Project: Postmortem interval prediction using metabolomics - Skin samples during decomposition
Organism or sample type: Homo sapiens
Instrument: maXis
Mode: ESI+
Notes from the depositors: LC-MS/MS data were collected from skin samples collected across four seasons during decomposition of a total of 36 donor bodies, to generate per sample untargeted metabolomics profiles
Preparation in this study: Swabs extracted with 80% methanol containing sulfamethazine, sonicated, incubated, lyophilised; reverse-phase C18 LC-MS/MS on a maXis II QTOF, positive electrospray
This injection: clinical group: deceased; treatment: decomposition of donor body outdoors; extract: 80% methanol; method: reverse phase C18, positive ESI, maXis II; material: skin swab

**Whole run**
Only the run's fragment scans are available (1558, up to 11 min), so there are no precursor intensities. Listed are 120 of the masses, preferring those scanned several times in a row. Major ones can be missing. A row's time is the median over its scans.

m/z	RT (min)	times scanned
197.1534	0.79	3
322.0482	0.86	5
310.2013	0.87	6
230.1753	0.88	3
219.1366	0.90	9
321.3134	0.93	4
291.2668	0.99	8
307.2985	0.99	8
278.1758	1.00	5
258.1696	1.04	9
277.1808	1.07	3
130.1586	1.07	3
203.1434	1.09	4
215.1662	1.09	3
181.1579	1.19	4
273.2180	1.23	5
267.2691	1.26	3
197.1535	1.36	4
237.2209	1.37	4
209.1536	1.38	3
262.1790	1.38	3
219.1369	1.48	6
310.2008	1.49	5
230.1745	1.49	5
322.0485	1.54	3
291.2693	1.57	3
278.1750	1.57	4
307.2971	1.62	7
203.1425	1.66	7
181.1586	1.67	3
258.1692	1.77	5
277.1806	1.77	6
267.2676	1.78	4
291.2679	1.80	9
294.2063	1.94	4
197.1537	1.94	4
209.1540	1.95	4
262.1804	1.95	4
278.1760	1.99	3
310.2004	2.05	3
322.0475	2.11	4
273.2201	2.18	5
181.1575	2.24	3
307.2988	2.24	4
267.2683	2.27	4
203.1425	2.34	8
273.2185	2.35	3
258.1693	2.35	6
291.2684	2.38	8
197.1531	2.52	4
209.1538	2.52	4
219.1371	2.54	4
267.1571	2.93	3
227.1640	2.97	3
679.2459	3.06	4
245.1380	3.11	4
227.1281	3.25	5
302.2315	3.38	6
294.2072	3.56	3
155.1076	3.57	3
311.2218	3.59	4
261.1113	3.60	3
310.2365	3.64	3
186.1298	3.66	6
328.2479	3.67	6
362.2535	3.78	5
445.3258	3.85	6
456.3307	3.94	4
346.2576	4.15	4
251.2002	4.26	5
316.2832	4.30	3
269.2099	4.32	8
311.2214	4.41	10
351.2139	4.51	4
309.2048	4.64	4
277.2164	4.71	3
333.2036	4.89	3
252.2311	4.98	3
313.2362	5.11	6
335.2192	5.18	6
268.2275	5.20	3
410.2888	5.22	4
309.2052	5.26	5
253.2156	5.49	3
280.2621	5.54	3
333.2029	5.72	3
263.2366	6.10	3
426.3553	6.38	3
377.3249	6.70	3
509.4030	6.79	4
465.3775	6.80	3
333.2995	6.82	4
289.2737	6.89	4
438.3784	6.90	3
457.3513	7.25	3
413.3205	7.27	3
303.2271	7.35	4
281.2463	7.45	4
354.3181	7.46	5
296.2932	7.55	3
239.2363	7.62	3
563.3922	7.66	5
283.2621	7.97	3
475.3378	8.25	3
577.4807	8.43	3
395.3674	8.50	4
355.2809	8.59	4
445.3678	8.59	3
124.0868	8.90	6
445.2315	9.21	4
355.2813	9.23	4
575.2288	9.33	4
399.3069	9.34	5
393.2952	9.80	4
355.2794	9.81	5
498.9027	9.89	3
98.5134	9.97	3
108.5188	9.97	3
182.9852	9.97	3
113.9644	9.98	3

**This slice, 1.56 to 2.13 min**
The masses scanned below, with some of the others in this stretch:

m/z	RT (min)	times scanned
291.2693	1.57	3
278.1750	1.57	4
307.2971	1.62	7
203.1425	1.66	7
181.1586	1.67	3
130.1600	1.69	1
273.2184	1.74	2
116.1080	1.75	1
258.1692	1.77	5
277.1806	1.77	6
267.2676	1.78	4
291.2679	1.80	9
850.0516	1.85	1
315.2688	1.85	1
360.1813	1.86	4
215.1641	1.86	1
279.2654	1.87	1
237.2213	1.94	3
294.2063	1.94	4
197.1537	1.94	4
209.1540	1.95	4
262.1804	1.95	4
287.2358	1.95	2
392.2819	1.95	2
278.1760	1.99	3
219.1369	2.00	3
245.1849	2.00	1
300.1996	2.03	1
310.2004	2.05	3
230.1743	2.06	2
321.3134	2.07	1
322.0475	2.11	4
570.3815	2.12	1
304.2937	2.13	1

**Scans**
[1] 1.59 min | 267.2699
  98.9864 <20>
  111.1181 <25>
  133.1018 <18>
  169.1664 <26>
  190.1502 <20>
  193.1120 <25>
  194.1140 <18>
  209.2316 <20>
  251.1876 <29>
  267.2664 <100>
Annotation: Small ions: 111.1181 C8H15+. No formula scored well. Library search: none.

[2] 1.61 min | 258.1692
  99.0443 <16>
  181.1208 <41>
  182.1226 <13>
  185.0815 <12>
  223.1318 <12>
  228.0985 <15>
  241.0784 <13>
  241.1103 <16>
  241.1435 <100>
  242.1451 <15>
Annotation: Ion formula probably C13H24NO4+. Estimated probability 0.63.
Annotated peaks: 241.1435: C13H21O4+ (NH3 lost); 223.1318: C13H19O3+ (H2O + NH3 lost); 185.0815: C9H13O4+ (C4H11N lost); 181.1208: C11H17O2+ (C2H7NO2 lost); 99.0443: C5H7O2+ (C8H17NO2 lost)

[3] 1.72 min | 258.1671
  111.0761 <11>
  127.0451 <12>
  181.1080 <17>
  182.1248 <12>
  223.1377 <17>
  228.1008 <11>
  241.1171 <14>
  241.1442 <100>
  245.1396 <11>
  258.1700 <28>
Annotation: Candidate ion formulas, none certain: C13H24NO4+, score 0.49. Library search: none.

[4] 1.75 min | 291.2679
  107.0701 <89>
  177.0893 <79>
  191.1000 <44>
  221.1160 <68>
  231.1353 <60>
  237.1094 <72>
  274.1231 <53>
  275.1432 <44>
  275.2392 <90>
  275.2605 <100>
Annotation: No formula scored well. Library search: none.

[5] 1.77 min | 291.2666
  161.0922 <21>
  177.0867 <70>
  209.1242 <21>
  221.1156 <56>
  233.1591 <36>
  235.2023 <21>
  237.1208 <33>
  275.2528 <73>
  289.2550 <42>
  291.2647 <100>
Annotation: No formula scored well. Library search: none.

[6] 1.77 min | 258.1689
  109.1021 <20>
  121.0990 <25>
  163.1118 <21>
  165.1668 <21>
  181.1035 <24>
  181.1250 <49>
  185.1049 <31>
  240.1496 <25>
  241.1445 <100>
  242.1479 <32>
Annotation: Ion formula probably C13H24NO4+. Some main peaks are unassigned, so the spectrum may be mixed.

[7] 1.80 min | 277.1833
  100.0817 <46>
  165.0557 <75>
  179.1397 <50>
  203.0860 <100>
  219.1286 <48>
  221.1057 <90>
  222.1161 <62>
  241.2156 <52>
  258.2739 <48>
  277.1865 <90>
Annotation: No formula scored well. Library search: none.

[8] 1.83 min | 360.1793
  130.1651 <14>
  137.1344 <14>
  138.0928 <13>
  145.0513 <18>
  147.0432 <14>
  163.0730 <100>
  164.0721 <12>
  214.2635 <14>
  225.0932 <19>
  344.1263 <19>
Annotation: Composition C20H26NO5+; not identified further. A better scan would help confirm this. Some main peaks are unassigned, so the spectrum may be mixed.

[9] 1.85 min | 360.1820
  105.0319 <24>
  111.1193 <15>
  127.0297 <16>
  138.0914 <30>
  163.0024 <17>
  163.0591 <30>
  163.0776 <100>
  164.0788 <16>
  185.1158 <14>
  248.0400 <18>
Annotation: Composition C20H26NO5+; not identified further. A better scan would help confirm this. Some main peaks are unassigned, so the spectrum may be mixed.

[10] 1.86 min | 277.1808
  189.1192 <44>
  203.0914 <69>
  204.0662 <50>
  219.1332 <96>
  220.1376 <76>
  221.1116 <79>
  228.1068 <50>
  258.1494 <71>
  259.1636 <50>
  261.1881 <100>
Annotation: Ion formula probably C17H25O3+. The call may need more than this one scan. Some main peaks are unassigned, so the spectrum may be mixed.

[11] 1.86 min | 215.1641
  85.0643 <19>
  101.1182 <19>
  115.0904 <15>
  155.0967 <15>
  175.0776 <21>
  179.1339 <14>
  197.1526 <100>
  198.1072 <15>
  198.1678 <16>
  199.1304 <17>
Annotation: Ion formula probably C12H23O3+. This ion alone may not settle the call.

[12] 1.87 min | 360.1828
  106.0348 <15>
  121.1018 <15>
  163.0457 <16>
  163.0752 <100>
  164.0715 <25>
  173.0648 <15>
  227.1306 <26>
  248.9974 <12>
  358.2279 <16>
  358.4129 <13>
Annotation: Ion C20H26NO5+, likely [M+H]+ of C20H25NO5; structure open. A better scan would help confirm this. Estimated probability 0.75.
Annotated peaks: 164.0715: C9H10NO2+ (C11H16O3 lost); 163.0752: C10H11O2+ (C10H15NO3 lost); 121.1018: C9H13+

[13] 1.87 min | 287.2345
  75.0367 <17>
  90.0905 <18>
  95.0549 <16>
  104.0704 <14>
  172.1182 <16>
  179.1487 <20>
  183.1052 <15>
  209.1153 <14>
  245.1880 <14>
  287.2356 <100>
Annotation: Precursor loses C3H6 to 245.1880. Small ions: 104.0704 C4H10NO2+, 90.0905 C4H12NO+. No formula scored well. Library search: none.

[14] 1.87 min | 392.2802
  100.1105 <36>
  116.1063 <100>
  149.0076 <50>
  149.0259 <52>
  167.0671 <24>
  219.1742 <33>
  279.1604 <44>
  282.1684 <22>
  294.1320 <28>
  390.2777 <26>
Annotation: Small ions: 100.1105 C6H14N+. No formula scored well. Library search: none.

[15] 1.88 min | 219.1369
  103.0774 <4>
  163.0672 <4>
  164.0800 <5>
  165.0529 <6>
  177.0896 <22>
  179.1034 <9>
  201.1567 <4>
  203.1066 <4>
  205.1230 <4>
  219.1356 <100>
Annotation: Ion formula probably C12H20NaO2+. This ion alone may not settle the call.

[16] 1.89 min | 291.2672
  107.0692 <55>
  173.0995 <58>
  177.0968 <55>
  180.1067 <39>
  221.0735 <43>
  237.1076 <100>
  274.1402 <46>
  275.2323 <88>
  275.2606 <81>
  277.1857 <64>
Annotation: No formula scored well. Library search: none.

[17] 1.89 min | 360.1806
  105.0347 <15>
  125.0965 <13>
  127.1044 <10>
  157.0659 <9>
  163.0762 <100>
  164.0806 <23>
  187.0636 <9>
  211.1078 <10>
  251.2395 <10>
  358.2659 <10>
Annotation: Ion formula probably C20H26NO5+. A better scan would help confirm this. Estimated probability 0.84.
Annotated peaks: 163.0762: C10H11O2+ (C10H15NO3 lost); 157.0659: C11H9O+; 125.0965: C8H13O+; 105.0347: C7H5O+

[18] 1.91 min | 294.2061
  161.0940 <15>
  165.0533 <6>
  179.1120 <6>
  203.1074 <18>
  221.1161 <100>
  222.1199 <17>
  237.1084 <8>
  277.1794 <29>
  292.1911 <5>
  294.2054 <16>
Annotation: Composition C17H28NO3+; not identified further. Estimated probability 0.99.
Annotated peaks: 294.2054: C17H28NO3+ precursor; 277.1794: C17H25O3+ (NH3 lost); 221.1161: C13H17O3+ (C4H11N lost); 165.0533: C9H9O3+ (C8H19N lost)

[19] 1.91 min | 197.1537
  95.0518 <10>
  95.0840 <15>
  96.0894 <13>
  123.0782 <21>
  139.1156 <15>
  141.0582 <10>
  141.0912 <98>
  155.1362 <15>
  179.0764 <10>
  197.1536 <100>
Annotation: Ion formula probably C12H21O2+. Estimated probability 0.88.
Annotated peaks: 197.1536: C12H21O2+ precursor; 141.0912: C8H13O2+ (C4H8 lost); 95.0840: C7H11+ (C5H10O2 lost)

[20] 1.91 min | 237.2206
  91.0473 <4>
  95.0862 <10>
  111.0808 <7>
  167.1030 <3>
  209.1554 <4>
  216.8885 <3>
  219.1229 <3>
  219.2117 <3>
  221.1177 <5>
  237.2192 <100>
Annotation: Ion formula probably C16H29O+.

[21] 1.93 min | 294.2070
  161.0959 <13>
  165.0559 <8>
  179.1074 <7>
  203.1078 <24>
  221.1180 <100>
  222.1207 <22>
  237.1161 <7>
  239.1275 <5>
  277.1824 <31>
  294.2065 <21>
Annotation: Composition C17H28NO3+; not identified further. Estimated probability 0.99.
Annotated peaks: 294.2065: C17H28NO3+ precursor; 277.1824: C17H25O3+ (NH3 lost); 221.1180: C13H17O3+ (C4H11N lost); 179.1074: C11H15O2+ (C6H13NO lost); 165.0559: C9H9O3+ (C8H19N lost); 161.0959: C11H13O+ (C6H15NO2 lost)

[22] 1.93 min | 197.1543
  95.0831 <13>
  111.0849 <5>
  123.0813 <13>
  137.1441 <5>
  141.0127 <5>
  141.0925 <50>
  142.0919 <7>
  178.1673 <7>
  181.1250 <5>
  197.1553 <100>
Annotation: Ion formula probably C12H21O2+. A better scan would help confirm this. Estimated probability 0.86.
Annotated peaks: 197.1553: C12H21O2+ precursor; 141.0925: C8H13O2+ (C4H8 lost); 123.0813: C8H11O+ (C4H10O lost)

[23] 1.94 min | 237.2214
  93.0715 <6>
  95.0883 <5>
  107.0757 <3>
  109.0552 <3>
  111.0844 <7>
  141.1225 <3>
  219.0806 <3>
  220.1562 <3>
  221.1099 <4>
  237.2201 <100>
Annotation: Ion formula probably C16H29O+. A better scan would help confirm this.

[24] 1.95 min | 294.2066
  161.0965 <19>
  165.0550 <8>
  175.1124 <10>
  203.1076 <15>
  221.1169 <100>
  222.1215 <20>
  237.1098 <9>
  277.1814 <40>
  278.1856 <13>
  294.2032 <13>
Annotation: Composition C17H28NO3+; not identified further. Estimated probability 0.98.
Annotated peaks: 294.2032: C17H28NO3+ precursor; 277.1814: C17H25O3+ (NH3 lost); 221.1169: C13H17O3+ (C4H11N lost); 175.1124: C12H15O+ (C5H13NO2 lost); 165.0550: C9H9O3+ (C8H19N lost); 161.0965: C11H13O+ (C6H15NO2 lost)

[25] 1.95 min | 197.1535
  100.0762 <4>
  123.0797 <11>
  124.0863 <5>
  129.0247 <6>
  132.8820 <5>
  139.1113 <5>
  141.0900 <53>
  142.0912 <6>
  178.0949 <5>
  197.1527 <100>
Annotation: Ion formula probably C12H21O2+. Estimated probability 0.68.
Annotated peaks: 197.1527: C12H21O2+ precursor; 141.0900: C8H13O2+ (C4H8 lost); 139.1113: C9H15O+ (C3H6O lost); 123.0797: C8H11O+ (C4H10O lost)

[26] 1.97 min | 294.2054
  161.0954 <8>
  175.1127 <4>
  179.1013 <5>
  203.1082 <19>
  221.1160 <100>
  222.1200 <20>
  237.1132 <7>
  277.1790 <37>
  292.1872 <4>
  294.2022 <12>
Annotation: Composition C17H28NO3+; not identified further. Estimated probability 0.99.
Annotated peaks: 277.1790: C17H25O3+ (NH3 lost); 221.1160: C13H17O3+ (C4H11N lost); 161.0954: C11H13O+ (C6H15NO2 lost)

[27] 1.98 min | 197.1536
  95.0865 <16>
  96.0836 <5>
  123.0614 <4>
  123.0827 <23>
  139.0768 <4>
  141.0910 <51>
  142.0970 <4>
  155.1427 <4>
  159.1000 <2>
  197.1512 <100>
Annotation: Precursor loses C4H8 to 141.0910. Small ions: 95.0865 C7H11+. No formula scored well. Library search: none.

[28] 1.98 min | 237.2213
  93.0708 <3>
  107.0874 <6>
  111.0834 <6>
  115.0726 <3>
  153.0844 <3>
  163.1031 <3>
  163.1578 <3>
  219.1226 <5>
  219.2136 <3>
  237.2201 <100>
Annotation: Ion formula probably C16H29O+. A better scan would help confirm this.

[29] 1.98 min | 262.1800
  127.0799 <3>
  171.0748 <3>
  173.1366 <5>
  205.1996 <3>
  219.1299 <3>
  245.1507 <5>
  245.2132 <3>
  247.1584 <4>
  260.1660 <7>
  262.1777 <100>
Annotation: Ion formula probably C16H24NO2+.

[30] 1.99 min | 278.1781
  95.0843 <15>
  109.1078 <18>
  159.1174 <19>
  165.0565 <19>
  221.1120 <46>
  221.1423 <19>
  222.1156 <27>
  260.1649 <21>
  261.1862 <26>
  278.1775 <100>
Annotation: Precursor loses C4H8 to 222.1156. Small ions: 159.1174 C12H15+. No formula scored well. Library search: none.

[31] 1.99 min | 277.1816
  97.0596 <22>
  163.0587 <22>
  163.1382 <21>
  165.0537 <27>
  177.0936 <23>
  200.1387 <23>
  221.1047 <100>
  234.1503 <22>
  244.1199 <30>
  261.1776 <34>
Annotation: Ion formula probably C17H25O3+. This ion alone may not settle the call. Some main peaks are unassigned, so the spectrum may be mixed.

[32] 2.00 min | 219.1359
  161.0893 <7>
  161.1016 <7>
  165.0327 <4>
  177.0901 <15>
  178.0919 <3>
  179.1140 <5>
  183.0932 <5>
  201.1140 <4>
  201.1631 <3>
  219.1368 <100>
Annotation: Composition C12H20NaO2+; not identified further. This ion alone may not settle the call.

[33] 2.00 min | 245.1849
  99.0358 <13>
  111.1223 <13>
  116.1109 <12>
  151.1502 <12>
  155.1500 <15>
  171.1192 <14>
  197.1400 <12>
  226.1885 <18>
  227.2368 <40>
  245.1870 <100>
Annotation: Ion formula probably C12H25N2O3+. A better scan would help confirm this. Some main peaks are unassigned, so the spectrum may be mixed.

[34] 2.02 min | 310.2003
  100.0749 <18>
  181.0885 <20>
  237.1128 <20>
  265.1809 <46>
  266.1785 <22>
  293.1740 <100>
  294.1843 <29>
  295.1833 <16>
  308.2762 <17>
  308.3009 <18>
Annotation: Ion formula probably C17H28NO4+. Estimated probability 0.81.
Annotated peaks: 293.1740: C17H25O4+ (NH3 lost); 265.1809: C16H25O3+ (CH3NO lost); 237.1128: C13H17O4+ (C4H11N lost); 100.0749: C5H10NO+

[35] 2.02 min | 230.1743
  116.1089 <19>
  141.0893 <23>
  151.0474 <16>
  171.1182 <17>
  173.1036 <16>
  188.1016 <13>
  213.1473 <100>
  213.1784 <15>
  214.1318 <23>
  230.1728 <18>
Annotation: Ion formula probably C12H24NO3+. Estimated probability 0.59.
Annotated peaks: 230.1728: C12H24NO3+ precursor; 213.1473: C12H21O3+ (NH3 lost); 141.0893: C8H13O2+ (C4H11NO lost); 116.1089: C6H14NO+ (C6H10O2 lost)

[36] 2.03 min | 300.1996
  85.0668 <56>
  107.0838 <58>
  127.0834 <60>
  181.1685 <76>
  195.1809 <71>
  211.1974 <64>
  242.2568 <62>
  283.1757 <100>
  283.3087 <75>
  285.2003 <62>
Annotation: Ion formula probably C12H30NO7+. A better scan would help confirm this.

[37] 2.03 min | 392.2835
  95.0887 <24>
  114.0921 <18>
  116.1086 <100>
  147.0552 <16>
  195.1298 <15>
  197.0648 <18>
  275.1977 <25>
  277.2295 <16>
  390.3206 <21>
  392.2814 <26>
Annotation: Small ions: 116.1086 C6H14NO+. No formula scored well. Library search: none.

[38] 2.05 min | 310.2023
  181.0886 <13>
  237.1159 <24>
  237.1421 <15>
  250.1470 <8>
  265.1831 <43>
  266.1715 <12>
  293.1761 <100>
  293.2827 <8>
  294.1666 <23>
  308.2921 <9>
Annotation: Ion formula probably C17H28NO4+. Some main peaks are unassigned, so the spectrum may be mixed.

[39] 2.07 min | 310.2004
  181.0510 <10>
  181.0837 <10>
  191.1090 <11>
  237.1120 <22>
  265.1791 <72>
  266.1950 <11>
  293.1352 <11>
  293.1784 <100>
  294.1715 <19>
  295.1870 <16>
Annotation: Ion formula probably C17H28NO4+.

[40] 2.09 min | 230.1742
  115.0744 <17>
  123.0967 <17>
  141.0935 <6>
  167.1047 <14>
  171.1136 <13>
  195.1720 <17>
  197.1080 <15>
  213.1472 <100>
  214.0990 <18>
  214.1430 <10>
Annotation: Ion formula probably C12H24NO3+. Estimated probability 0.70.
Annotated peaks: 214.1430: C11H20NO3+ (CH4 lost); 213.1472: C12H21O3+ (NH3 lost); 115.0744: C6H11O2+ (C6H13NO lost)

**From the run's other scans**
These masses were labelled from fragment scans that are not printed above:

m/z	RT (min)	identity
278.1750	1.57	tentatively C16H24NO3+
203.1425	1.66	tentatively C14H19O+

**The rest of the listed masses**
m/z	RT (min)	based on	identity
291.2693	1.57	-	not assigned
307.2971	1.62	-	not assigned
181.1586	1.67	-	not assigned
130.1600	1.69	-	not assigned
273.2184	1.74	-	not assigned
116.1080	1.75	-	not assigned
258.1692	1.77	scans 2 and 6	tentatively C13H24NO4+
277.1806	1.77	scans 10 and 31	tentatively C17H25O3+ (the spectrum may be mixed)
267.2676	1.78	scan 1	not assigned
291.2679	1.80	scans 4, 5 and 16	not assigned
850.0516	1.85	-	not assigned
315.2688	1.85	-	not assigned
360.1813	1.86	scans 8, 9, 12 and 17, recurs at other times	probably C20H25NO5 [M+H]+ (perhaps background, or a peak's tail)
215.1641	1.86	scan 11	tentatively C12H23O3+
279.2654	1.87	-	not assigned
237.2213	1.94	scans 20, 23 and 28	tentatively C16H29O+
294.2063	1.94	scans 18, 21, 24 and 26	C17H28NO3+
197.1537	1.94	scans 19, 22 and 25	tentatively C12H21O2+
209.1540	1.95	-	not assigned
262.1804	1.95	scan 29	tentatively C16H24NO2+
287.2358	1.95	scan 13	not assigned
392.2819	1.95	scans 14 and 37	not assigned
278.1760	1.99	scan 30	not assigned
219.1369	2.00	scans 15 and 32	tentatively C12H20NaO2+
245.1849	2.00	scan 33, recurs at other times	tentatively C12H25N2O3+ (the spectrum may be mixed) (perhaps background, or a peak's tail)
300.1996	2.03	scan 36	tentatively C12H30NO7+
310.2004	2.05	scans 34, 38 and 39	tentatively C17H28NO4+
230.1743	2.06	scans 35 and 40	tentatively C12H24NO3+
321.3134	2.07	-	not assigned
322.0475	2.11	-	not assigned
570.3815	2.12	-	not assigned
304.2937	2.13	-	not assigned